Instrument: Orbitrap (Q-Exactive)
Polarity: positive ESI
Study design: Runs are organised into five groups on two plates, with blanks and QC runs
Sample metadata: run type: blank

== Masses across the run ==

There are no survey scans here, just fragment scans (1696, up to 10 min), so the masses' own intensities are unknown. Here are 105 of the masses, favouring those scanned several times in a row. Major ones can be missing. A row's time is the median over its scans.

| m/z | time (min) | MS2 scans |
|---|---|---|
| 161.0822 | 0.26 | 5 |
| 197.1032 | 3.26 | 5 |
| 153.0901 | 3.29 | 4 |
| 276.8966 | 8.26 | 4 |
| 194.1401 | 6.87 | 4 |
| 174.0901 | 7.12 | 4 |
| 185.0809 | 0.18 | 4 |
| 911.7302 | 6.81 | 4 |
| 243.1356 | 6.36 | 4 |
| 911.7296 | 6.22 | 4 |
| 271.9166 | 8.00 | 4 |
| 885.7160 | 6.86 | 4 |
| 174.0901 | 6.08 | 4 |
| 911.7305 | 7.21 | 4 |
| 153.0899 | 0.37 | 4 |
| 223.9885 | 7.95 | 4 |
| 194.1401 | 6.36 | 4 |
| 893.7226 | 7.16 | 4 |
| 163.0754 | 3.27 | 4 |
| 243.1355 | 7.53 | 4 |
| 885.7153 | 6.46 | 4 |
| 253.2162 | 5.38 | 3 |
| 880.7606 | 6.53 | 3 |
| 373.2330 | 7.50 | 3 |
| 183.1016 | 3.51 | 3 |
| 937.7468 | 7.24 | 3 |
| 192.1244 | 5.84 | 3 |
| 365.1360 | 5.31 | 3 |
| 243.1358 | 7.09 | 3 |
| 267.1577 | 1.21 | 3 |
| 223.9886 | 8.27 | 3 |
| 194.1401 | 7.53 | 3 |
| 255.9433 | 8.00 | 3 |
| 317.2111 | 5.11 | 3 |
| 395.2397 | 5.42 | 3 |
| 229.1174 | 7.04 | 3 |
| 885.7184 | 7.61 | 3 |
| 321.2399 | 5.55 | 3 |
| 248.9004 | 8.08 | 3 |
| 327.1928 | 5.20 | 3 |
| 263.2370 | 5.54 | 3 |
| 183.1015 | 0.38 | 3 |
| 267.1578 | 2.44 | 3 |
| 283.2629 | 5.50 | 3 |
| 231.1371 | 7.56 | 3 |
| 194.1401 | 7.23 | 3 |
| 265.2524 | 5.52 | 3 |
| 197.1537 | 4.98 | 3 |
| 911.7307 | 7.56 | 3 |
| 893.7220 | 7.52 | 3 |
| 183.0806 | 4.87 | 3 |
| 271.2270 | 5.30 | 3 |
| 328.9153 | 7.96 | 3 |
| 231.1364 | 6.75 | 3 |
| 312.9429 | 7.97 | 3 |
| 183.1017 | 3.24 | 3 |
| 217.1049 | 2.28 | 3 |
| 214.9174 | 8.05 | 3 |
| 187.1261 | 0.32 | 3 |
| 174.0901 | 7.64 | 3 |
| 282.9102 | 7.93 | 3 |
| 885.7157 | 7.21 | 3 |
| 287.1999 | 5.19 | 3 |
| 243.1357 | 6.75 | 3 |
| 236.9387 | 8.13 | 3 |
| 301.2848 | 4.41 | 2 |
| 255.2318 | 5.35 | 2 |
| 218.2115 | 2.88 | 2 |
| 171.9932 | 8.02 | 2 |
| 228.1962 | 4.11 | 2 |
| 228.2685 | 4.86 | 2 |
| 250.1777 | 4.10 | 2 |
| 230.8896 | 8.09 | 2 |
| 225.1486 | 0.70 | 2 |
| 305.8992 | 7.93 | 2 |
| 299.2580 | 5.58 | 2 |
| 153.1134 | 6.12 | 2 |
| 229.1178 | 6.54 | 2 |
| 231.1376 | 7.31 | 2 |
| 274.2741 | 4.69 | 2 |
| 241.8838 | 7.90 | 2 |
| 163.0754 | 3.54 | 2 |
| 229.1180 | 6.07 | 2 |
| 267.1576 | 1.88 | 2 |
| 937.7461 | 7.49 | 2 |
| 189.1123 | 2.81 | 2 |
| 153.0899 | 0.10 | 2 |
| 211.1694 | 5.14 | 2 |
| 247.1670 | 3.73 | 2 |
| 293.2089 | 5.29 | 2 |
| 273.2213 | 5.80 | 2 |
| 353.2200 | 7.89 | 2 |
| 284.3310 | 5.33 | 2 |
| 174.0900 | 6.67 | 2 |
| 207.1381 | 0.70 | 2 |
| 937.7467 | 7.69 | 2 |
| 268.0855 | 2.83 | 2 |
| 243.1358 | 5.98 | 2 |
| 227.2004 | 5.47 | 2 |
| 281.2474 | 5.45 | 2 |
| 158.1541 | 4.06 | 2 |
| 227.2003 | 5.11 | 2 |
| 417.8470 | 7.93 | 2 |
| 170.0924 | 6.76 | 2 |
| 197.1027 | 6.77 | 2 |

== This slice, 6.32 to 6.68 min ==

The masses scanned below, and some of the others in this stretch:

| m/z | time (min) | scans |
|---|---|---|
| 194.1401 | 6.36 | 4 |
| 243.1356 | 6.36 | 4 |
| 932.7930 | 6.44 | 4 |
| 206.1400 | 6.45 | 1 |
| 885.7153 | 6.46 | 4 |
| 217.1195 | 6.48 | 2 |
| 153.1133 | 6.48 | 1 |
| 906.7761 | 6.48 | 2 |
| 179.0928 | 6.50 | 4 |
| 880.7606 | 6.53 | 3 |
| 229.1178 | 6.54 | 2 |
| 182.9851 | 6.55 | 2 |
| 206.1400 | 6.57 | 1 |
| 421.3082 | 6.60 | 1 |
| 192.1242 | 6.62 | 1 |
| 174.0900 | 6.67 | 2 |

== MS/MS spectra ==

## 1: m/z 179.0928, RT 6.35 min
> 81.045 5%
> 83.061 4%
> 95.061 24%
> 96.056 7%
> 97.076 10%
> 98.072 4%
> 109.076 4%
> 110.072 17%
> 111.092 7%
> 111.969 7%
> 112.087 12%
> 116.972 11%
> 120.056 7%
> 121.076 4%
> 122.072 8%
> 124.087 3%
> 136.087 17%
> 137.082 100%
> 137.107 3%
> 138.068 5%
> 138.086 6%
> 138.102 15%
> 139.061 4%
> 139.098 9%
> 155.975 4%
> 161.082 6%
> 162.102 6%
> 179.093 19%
Ion C8H11N4O+, likely [M+H]+ of C8H10N4O; structure open.
Peak assignments:
m/z 81.045 C4H5N2+ (loss of C4H6N2O)
m/z 95.061 C5H7N2+ (loss of C3H4N2O)
m/z 96.056 C4H6N3+ (loss of C4H5NO)
m/z 97.076 C5H9N2+ (loss of C3H2N2O)
m/z 98.072 C4H8N3+ (loss of C4H3NO)
m/z 109.076 C6H9N2+ (loss of C2H2N2O)
m/z 110.072 C5H8N3+ (loss of C3H3NO)
m/z 111.092 C6H11N2+ (loss of C2N2O)
m/z 112.087 C5H10N3+ (loss of C3HNO)
m/z 120.056 C6H6N3+ (loss of C2H5NO)
m/z 121.076 C7H9N2+ (loss of CH2N2O)
m/z 122.072 C6H8N3+ (loss of C2H3NO)
m/z 136.087 C7H10N3+ (loss of HNCO)
m/z 137.082 C6H9N4+ (loss of C2H2O)
m/z 139.061 C5H7N4O+ (loss of C3H4)
m/z 161.082 C8H9N4+ (loss of H2O)
m/z 179.093 C8H11N4O+ (precursor)

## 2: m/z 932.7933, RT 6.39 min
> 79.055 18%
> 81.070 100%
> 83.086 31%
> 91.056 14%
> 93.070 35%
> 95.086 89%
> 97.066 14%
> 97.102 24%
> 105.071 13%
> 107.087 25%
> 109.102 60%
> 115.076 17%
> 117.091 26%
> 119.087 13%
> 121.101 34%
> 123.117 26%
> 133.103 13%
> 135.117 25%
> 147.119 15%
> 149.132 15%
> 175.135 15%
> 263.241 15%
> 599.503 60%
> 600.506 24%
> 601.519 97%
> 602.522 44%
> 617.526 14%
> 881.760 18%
Ion formula probably C57H106NO8+.
Peak assignments:
m/z 79.055 C6H7+
m/z 81.070 C6H9+
m/z 83.086 C6H11+
m/z 93.070 C7H9+
m/z 95.086 C7H11+
m/z 97.066 C6H9O+
m/z 97.102 C7H13+
m/z 105.071 C8H9+
m/z 109.102 C8H13+
m/z 115.076 C6H11O2+
m/z 117.091 C6H13O2+
m/z 121.101 C9H13+
m/z 123.117 C9H15+
m/z 135.117 C10H15+
m/z 149.132 C11H17+
m/z 175.135 C12H17N+•
m/z 599.503 C39H67O4+
m/z 601.519 C39H69O4+

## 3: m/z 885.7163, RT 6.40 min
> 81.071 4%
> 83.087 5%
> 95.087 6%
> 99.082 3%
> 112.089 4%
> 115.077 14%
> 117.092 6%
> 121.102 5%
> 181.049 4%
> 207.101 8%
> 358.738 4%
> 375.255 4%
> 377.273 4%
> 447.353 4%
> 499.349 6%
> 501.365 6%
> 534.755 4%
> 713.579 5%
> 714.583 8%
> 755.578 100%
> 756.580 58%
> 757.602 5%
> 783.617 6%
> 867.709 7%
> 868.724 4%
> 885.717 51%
Ion formula probably C53H98NaO8+. This ion alone may not settle the call.

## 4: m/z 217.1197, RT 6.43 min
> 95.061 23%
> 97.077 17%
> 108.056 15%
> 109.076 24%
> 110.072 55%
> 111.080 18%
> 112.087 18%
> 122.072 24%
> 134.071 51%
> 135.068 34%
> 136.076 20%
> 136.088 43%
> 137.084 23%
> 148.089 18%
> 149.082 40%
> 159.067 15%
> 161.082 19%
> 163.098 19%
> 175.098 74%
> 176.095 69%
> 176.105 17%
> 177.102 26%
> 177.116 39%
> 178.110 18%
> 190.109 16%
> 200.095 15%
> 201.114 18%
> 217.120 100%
Ion formula probably C10H13N6+. A better scan would help confirm this.
Peak assignments:
m/z 95.061 C5H7N2+
m/z 97.077 C5H9N2+
m/z 108.056 C5H6N3+
m/z 109.076 C6H9N2+
m/z 110.072 C5H8N3+
m/z 112.087 C5H10N3+
m/z 122.072 C6H8N3+ (loss of C4H5N3)
m/z 134.071 C7H8N3+ (loss of C3H5N3)
m/z 137.084 C6H9N4+ (loss of C4H4N2)
m/z 149.082 C7H9N4+ (loss of C3H4N2)
m/z 159.067 C8H7N4+ (loss of C2H6N2)
m/z 161.082 C8H9N4+ (loss of C2H4N2)
m/z 163.098 C8H11N4+ (loss of C2H2N2)
m/z 175.098 C9H11N4+ (loss of CH2N2)
m/z 177.102 C8H11N5+•
m/z 178.110 C8H12N5+ (loss of C2HN)
m/z 190.109 C9H12N5+ (loss of HCN)
m/z 217.120 C10H13N6+ (precursor)

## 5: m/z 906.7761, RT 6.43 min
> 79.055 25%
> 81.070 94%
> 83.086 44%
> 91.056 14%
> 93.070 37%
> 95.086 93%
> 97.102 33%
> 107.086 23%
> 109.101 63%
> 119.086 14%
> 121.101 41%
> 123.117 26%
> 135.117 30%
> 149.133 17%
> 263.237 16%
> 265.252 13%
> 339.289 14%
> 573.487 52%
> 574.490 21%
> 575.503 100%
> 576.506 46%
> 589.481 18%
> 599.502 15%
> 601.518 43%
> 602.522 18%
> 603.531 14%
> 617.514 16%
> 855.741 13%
Ion formula probably C55H104NO8+.
Peak assignments:
m/z 79.055 C6H7+
m/z 81.070 C6H9+
m/z 83.086 C6H11+
m/z 93.070 C7H9+
m/z 95.086 C7H11+
m/z 97.102 C7H13+
m/z 107.086 C8H11+
m/z 109.101 C8H13+
m/z 119.086 C9H11+
m/z 121.101 C9H13+
m/z 123.117 C9H15+
m/z 135.117 C10H15+
m/z 149.133 C11H17+
m/z 263.237 C18H31O+
m/z 265.252 C18H33O+
m/z 339.289 C21H39O3+
m/z 573.487 C37H65O4+
m/z 575.503 C37H67O4+
m/z 601.518 C39H69O4+
m/z 617.514 C39H69O5+

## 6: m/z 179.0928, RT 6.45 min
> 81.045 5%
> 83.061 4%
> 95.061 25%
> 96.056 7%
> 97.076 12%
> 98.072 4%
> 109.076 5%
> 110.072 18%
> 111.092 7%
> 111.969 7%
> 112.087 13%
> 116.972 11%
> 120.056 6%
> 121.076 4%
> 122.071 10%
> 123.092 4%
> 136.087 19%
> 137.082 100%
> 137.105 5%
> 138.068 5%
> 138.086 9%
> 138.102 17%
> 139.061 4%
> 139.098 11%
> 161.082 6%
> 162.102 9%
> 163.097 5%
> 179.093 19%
Ion C8H11N4O+, likely [M+H]+ of C8H10N4O; structure open.
Peak assignments:
m/z 81.045 C4H5N2+ (loss of C4H6N2O)
m/z 83.061 C4H7N2+ (loss of C4H4N2O)
m/z 95.061 C5H7N2+ (loss of C3H4N2O)
m/z 96.056 C4H6N3+ (loss of C4H5NO)
m/z 97.076 C5H9N2+ (loss of C3H2N2O)
m/z 109.076 C6H9N2+ (loss of C2H2N2O)
m/z 110.072 C5H8N3+ (loss of C3H3NO)
m/z 111.092 C6H11N2+ (loss of C2N2O)
m/z 112.087 C5H10N3+ (loss of C3HNO)
m/z 120.056 C6H6N3+ (loss of C2H5NO)
m/z 121.076 C7H9N2+ (loss of CH2N2O)
m/z 122.071 C6H8N3+ (loss of C2H3NO)
m/z 123.092 C7H11N2+ (loss of CN2O)
m/z 136.087 C7H10N3+ (loss of HNCO)
m/z 137.082 C6H9N4+ (loss of C2H2O)
m/z 138.068 C6H8N3O+ (loss of C2H3N)
m/z 139.061 C5H7N4O+ (loss of C3H4)
m/z 161.082 C8H9N4+ (loss of H2O)
m/z 179.093 C8H11N4O+ (precursor)

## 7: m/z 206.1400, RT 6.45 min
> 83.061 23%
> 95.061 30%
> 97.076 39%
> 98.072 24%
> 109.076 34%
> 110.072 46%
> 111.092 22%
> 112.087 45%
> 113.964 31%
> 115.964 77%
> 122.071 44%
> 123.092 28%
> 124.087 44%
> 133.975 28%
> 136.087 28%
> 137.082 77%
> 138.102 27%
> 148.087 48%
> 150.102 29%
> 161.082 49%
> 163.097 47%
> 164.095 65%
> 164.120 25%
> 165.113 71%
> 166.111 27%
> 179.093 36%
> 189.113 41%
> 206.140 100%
Ion formula probably C10H16N5+.
Peak assignments:
m/z 83.061 C4H7N2+
m/z 95.061 C5H7N2+
m/z 97.076 C5H9N2+
m/z 98.072 C4H8N3+
m/z 109.076 C6H9N2+ (loss of C4H7N3)
m/z 110.072 C5H8N3+ (loss of C5H8N2)
m/z 111.092 C6H11N2+ (loss of C4H5N3)
m/z 112.087 C5H10N3+ (loss of C5H6N2)
m/z 122.071 C6H8N3+ (loss of C4H8N2)
m/z 123.092 C7H11N2+ (loss of C3H5N3)
m/z 124.087 C6H10N3+ (loss of C4H6N2)
m/z 136.087 C7H10N3+ (loss of C3H6N2)
m/z 137.082 C6H9N4+ (loss of C4H7N)
m/z 138.102 C7H12N3+ (loss of C3H4N2)
m/z 148.087 C8H10N3+ (loss of C2H6N2)
m/z 150.102 C8H12N3+ (loss of C2H4N2)
m/z 161.082 C8H9N4+ (loss of C2H7N)
m/z 163.097 C8H11N4+ (loss of C2H5N)
m/z 165.113 C8H13N4+ (loss of C2H3N)
m/z 189.113 C10H13N4+ (loss of NH3)
m/z 206.140 C10H16N5+ (precursor)

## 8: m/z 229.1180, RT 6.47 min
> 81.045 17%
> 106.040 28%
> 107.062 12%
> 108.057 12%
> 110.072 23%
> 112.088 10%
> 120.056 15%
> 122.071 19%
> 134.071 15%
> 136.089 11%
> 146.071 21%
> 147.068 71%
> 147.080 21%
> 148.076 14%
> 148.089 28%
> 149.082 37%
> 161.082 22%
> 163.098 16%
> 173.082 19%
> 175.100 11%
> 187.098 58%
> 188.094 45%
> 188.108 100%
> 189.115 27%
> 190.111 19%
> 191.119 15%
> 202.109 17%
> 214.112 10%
Losses from the precursor: HCN to 202.109. Fragments with one fitting formula: 146.071 C8H8N3+, 134.071 C7H8N3+, 122.071 C6H8N3+, 120.056 C6H6N3+, 110.072 C5H8N3+, 106.040 C5H4N3+, 81.045 C4H5N2+. Commonly read as 110.072 (histidine immonium), though other structures fit.

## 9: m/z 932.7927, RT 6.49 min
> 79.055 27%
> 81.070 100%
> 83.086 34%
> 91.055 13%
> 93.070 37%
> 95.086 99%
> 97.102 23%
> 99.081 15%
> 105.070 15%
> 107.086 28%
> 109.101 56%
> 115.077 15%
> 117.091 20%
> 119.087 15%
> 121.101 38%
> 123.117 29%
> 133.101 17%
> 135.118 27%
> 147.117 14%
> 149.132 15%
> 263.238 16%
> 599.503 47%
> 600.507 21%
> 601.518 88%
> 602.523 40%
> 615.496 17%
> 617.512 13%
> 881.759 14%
Ion formula probably C57H106NO8+.
Peak assignments:
m/z 79.055 C6H7+
m/z 81.070 C6H9+
m/z 83.086 C6H11+
m/z 91.055 C7H7+
m/z 93.070 C7H9+
m/z 95.086 C7H11+
m/z 97.102 C7H13+
m/z 99.081 C6H11O+
m/z 105.070 C8H9+
m/z 107.086 C8H11+
m/z 109.101 C8H13+
m/z 117.091 C6H13O2+
m/z 121.101 C9H13+
m/z 123.117 C9H15+
m/z 133.101 C10H13+
m/z 147.117 C11H15+
m/z 149.132 C11H17+
m/z 263.238 C18H31O+
m/z 599.503 C39H67O4+
m/z 601.518 C39H69O4+

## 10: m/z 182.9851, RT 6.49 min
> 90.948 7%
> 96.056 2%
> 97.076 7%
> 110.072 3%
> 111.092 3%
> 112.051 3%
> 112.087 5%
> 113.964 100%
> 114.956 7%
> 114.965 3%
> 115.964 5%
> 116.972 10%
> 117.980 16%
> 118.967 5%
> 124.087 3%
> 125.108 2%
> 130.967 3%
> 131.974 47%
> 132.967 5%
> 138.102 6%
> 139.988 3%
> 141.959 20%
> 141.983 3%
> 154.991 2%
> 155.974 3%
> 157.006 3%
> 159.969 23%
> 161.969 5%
Likely inorganic or metal-containing ion.

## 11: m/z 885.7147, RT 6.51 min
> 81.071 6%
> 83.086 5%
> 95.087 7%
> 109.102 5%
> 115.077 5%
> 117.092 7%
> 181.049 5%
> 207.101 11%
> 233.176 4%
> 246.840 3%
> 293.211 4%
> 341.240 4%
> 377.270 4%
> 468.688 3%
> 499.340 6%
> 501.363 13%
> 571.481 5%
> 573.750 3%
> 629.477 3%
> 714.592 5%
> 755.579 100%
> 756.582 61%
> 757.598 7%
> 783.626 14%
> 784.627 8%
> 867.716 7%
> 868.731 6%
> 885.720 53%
Ion formula probably C53H98NaO8+.
Peak assignments:
m/z 81.071 C6H9+
m/z 83.086 C6H11+
m/z 95.087 C7H11+
m/z 109.102 C8H13+
m/z 115.077 C6H11O2+
m/z 117.092 C6H13O2+
m/z 293.211 C18H29O3+
m/z 499.340 C29H48NaO5+
m/z 755.579 C45H80NaO7+
m/z 757.598 C45H82NaO7+
m/z 885.720 C53H98NaO8+ (precursor)

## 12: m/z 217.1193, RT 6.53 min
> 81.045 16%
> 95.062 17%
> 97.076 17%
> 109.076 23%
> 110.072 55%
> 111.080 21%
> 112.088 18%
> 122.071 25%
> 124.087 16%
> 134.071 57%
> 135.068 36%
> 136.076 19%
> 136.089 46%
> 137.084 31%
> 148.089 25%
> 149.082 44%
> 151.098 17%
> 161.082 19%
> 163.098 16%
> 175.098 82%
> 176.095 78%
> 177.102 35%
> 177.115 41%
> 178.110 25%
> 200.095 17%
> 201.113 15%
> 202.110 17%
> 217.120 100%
Ion formula probably C10H13N6+. A better scan would help confirm this.
Peak assignments:
m/z 81.045 C4H5N2+
m/z 95.062 C5H7N2+
m/z 97.076 C5H9N2+
m/z 109.076 C6H9N2+
m/z 110.072 C5H8N3+
m/z 112.088 C5H10N3+
m/z 122.071 C6H8N3+ (loss of C4H5N3)
m/z 124.087 C6H10N3+ (loss of C4H3N3)
m/z 134.071 C7H8N3+ (loss of C3H5N3)
m/z 137.084 C6H9N4+ (loss of C4H4N2)
m/z 149.082 C7H9N4+ (loss of C3H4N2)
m/z 151.098 C7H11N4+ (loss of C3H2N2)
m/z 161.082 C8H9N4+ (loss of C2H4N2)
m/z 163.098 C8H11N4+ (loss of C2H2N2)
m/z 175.098 C9H11N4+ (loss of CH2N2)
m/z 177.102 C8H11N5+•
m/z 178.110 C8H12N5+ (loss of C2HN)
m/z 217.120 C10H13N6+ (precursor)

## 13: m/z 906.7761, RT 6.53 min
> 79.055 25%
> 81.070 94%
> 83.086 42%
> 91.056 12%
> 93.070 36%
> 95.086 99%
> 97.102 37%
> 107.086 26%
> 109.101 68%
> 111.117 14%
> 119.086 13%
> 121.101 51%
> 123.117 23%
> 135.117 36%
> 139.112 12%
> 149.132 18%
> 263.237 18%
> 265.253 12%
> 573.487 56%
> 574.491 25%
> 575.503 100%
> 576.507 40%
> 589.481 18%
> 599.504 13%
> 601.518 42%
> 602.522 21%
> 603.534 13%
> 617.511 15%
Ion formula probably C55H104NO8+.
Peak assignments:
m/z 79.055 C6H7+
m/z 81.070 C6H9+
m/z 83.086 C6H11+
m/z 91.056 C7H7+
m/z 93.070 C7H9+
m/z 95.086 C7H11+
m/z 97.102 C7H13+
m/z 107.086 C8H11+
m/z 109.101 C8H13+
m/z 111.117 C8H15+
m/z 119.086 C9H11+
m/z 121.101 C9H13+
m/z 123.117 C9H15+
m/z 135.117 C10H15+
m/z 139.112 C9H15O+
m/z 149.132 C11H17+
m/z 263.237 C18H31O+
m/z 265.253 C18H33O+
m/z 573.487 C37H65O4+
m/z 601.518 C39H69O4+

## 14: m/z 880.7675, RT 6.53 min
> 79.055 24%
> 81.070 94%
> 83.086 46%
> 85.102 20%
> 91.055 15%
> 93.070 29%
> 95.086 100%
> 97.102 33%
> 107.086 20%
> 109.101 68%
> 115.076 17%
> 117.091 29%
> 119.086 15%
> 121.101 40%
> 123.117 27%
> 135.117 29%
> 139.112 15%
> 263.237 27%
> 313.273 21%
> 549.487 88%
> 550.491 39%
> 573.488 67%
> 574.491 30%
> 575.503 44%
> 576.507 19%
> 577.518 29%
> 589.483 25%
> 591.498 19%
Fragments with one fitting formula: 135.117 C10H15+, 123.117 C9H15+, 121.101 C9H13+, 119.086 C9H11+, 115.076 C6H11O2+, 109.101 C8H13+, 107.086 C8H11+, 97.102 C7H13+, 95.086 C7H11+, 93.070 C7H9+, 91.055 C7H7+, 85.102 C6H13+, 83.086 C6H11+, 81.070 C6H9+, 79.055 C6H7+. Commonly read as 91.055 (benzyl or tropylium), though other structures fit.

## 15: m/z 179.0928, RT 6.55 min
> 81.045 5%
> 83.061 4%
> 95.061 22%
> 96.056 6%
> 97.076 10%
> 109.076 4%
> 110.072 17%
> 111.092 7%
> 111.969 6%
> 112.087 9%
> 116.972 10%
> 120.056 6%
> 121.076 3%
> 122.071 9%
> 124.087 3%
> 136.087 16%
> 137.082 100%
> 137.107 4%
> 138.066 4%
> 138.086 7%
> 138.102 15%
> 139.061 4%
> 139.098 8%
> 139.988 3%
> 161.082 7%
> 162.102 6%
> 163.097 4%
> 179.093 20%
Ion C8H11N4O+, likely [M+H]+ of C8H10N4O; structure open.
Peak assignments:
m/z 81.045 C4H5N2+ (loss of C4H6N2O)
m/z 95.061 C5H7N2+ (loss of C3H4N2O)
m/z 96.056 C4H6N3+ (loss of C4H5NO)
m/z 97.076 C5H9N2+ (loss of C3H2N2O)
m/z 109.076 C6H9N2+ (loss of C2H2N2O)
m/z 110.072 C5H8N3+ (loss of C3H3NO)
m/z 111.092 C6H11N2+ (loss of C2N2O)
m/z 112.087 C5H10N3+ (loss of C3HNO)
m/z 120.056 C6H6N3+ (loss of C2H5NO)
m/z 122.071 C6H8N3+ (loss of C2H3NO)
m/z 136.087 C7H10N3+ (loss of HNCO)
m/z 137.082 C6H9N4+ (loss of C2H2O)
m/z 138.066 C6H8N3O+ (loss of C2H3N)
m/z 139.061 C5H7N4O+ (loss of C3H4)
m/z 161.082 C8H9N4+ (loss of H2O)
m/z 179.093 C8H11N4O+ (precursor)

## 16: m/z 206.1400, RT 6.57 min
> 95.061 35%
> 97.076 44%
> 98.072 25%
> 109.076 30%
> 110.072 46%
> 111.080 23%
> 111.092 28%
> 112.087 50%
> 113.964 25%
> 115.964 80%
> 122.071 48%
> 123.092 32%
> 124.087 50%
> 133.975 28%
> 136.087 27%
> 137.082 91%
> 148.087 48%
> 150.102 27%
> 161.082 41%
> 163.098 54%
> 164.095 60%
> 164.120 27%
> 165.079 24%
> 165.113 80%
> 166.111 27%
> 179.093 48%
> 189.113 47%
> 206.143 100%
Losses from the precursor: NH3 to 189.113, C2H7N to 161.082. Fragments with one fitting formula: 150.102 C8H12N3+, 148.087 C8H10N3+, 136.087 C7H10N3+, 124.087 C6H10N3+, 123.092 C7H11N2+, 122.071 C6H8N3+, 112.087 C5H10N3+, 111.092 C6H11N2+, 110.072 C5H8N3+, 109.076 C6H9N2+, 98.072 C4H8N3+, 97.076 C5H9N2+, 95.061 C5H7N2+. Commonly read as 110.072 (histidine immonium), though other structures fit.

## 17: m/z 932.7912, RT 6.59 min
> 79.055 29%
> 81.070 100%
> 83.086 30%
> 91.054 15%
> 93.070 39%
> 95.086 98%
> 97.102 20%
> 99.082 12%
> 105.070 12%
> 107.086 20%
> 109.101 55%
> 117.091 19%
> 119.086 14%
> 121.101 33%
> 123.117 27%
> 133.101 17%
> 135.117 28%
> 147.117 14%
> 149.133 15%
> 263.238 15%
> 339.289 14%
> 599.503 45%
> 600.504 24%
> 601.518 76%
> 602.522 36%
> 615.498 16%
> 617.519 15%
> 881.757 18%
Ion formula probably C57H106NO8+.
Peak assignments:
m/z 79.055 C6H7+
m/z 81.070 C6H9+
m/z 83.086 C6H11+
m/z 91.054 C7H7+
m/z 93.070 C7H9+
m/z 95.086 C7H11+
m/z 97.102 C7H13+
m/z 105.070 C8H9+
m/z 107.086 C8H11+
m/z 109.101 C8H13+
m/z 117.091 C6H13O2+
m/z 119.086 C9H11+
m/z 121.101 C9H13+
m/z 123.117 C9H15+
m/z 133.101 C10H13+
m/z 135.117 C10H15+
m/z 147.117 C11H15+
m/z 149.133 C11H17+
m/z 263.238 C18H31O+
m/z 339.289 C21H39O3+
m/z 599.503 C39H67O4+
m/z 601.518 C39H69O4+
m/z 615.498 C39H67O5+
m/z 617.519 C39H69O5+

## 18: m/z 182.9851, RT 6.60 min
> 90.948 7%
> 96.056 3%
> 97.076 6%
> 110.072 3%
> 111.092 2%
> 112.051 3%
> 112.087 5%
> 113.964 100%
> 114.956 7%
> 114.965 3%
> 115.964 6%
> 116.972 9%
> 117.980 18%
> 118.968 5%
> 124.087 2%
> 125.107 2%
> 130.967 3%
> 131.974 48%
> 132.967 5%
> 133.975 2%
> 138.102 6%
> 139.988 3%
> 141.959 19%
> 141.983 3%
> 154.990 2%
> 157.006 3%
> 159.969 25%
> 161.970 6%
Likely inorganic or metal-containing ion.

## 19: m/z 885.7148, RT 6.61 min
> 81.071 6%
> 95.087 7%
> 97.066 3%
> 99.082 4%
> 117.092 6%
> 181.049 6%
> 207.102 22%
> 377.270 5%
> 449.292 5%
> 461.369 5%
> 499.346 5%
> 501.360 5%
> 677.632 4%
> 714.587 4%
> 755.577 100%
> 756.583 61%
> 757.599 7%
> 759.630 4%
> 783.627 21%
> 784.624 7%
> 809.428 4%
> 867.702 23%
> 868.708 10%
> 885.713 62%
Fragments with one fitting formula: 95.087 C7H11+, 81.071 C6H9+.

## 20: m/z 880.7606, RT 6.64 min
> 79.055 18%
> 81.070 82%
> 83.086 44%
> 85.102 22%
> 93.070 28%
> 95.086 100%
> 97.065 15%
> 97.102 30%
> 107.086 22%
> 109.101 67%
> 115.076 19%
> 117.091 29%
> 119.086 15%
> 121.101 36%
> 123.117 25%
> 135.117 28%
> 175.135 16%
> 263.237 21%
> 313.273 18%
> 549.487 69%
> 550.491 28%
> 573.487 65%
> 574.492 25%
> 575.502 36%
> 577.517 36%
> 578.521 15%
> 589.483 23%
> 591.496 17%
Ion C53H102NO8+, likely [M+NH4]+ of C53H98O8; structure open.
Peak assignments:
m/z 79.055 C6H7+
m/z 81.070 C6H9+
m/z 83.086 C6H11+
m/z 85.102 C6H13+
m/z 93.070 C7H9+
m/z 95.086 C7H11+
m/z 97.065 C6H9O+
m/z 97.102 C7H13+
m/z 107.086 C8H11+
m/z 109.101 C8H13+
m/z 115.076 C6H11O2+
m/z 117.091 C6H13O2+
m/z 119.086 C9H11+
m/z 121.101 C9H13+
m/z 123.117 C9H15+
m/z 135.117 C10H15+
m/z 263.237 C18H31O+
m/z 549.487 C35H65O4+

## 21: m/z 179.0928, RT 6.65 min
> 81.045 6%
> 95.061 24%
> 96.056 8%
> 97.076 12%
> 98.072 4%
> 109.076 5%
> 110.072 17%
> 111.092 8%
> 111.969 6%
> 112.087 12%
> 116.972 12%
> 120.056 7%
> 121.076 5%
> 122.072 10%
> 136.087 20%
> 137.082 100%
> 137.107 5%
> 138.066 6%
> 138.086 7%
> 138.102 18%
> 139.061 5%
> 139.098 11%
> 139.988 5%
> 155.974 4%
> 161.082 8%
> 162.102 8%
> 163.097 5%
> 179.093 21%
Ion C8H11N4O+, likely [M+H]+ of C8H10N4O; structure open.
Peak assignments:
m/z 81.045 C4H5N2+ (loss of C4H6N2O)
m/z 95.061 C5H7N2+ (loss of C3H4N2O)
m/z 96.056 C4H6N3+ (loss of C4H5NO)
m/z 97.076 C5H9N2+ (loss of C3H2N2O)
m/z 98.072 C4H8N3+ (loss of C4H3NO)
m/z 109.076 C6H9N2+ (loss of C2H2N2O)
m/z 110.072 C5H8N3+ (loss of C3H3NO)
m/z 111.092 C6H11N2+ (loss of C2N2O)
m/z 112.087 C5H10N3+ (loss of C3HNO)
m/z 120.056 C6H6N3+ (loss of C2H5NO)
m/z 121.076 C7H9N2+ (loss of CH2N2O)
m/z 122.072 C6H8N3+ (loss of C2H3NO)
m/z 136.087 C7H10N3+ (loss of HNCO)
m/z 137.082 C6H9N4+ (loss of C2H2O)
m/z 138.066 C6H8N3O+ (loss of C2H3N)
m/z 139.061 C5H7N4O+ (loss of C3H4)
m/z 161.082 C8H9N4+ (loss of H2O)
m/z 179.093 C8H11N4O+ (precursor)

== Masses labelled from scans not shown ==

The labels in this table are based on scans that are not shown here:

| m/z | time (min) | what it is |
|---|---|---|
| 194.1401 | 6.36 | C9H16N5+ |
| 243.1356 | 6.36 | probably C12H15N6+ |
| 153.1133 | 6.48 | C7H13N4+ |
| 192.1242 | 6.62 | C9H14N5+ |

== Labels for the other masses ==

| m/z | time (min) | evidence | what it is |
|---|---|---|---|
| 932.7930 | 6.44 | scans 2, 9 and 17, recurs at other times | tentatively C57H106NO8+ (perhaps background, or a peak's tail) |
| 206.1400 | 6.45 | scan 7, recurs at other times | tentatively C10H16N5+ (perhaps background, or a peak's tail) |
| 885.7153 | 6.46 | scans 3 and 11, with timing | probably [M+Na]+ of the molecule that gives 880.7606 (C53H98O8) |
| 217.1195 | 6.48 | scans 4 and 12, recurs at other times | tentatively C10H13N6+ (perhaps background, or a peak's tail) |
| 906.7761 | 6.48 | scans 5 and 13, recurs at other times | tentatively C55H104NO8+ (perhaps background, or a peak's tail) |
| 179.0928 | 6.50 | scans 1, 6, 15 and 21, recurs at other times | probably C8H10N4O [M+H]+ (perhaps background, or a peak's tail) |
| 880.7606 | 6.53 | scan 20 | probably C53H98O8 [M+NH4]+ |
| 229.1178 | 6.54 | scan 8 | unlabelled |
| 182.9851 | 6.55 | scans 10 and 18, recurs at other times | probably an inorganic or metal-containing ion (perhaps background, or a peak's tail) |
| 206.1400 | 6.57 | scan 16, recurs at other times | unlabelled (perhaps background, or a peak's tail) |
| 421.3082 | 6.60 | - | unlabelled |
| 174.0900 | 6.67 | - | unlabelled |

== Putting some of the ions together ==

- At 6.53 min, 2 masses probably come from one molecule, C53H98O8: 880.7606 [M+NH4]+ and 885.7153 [M+Na]+.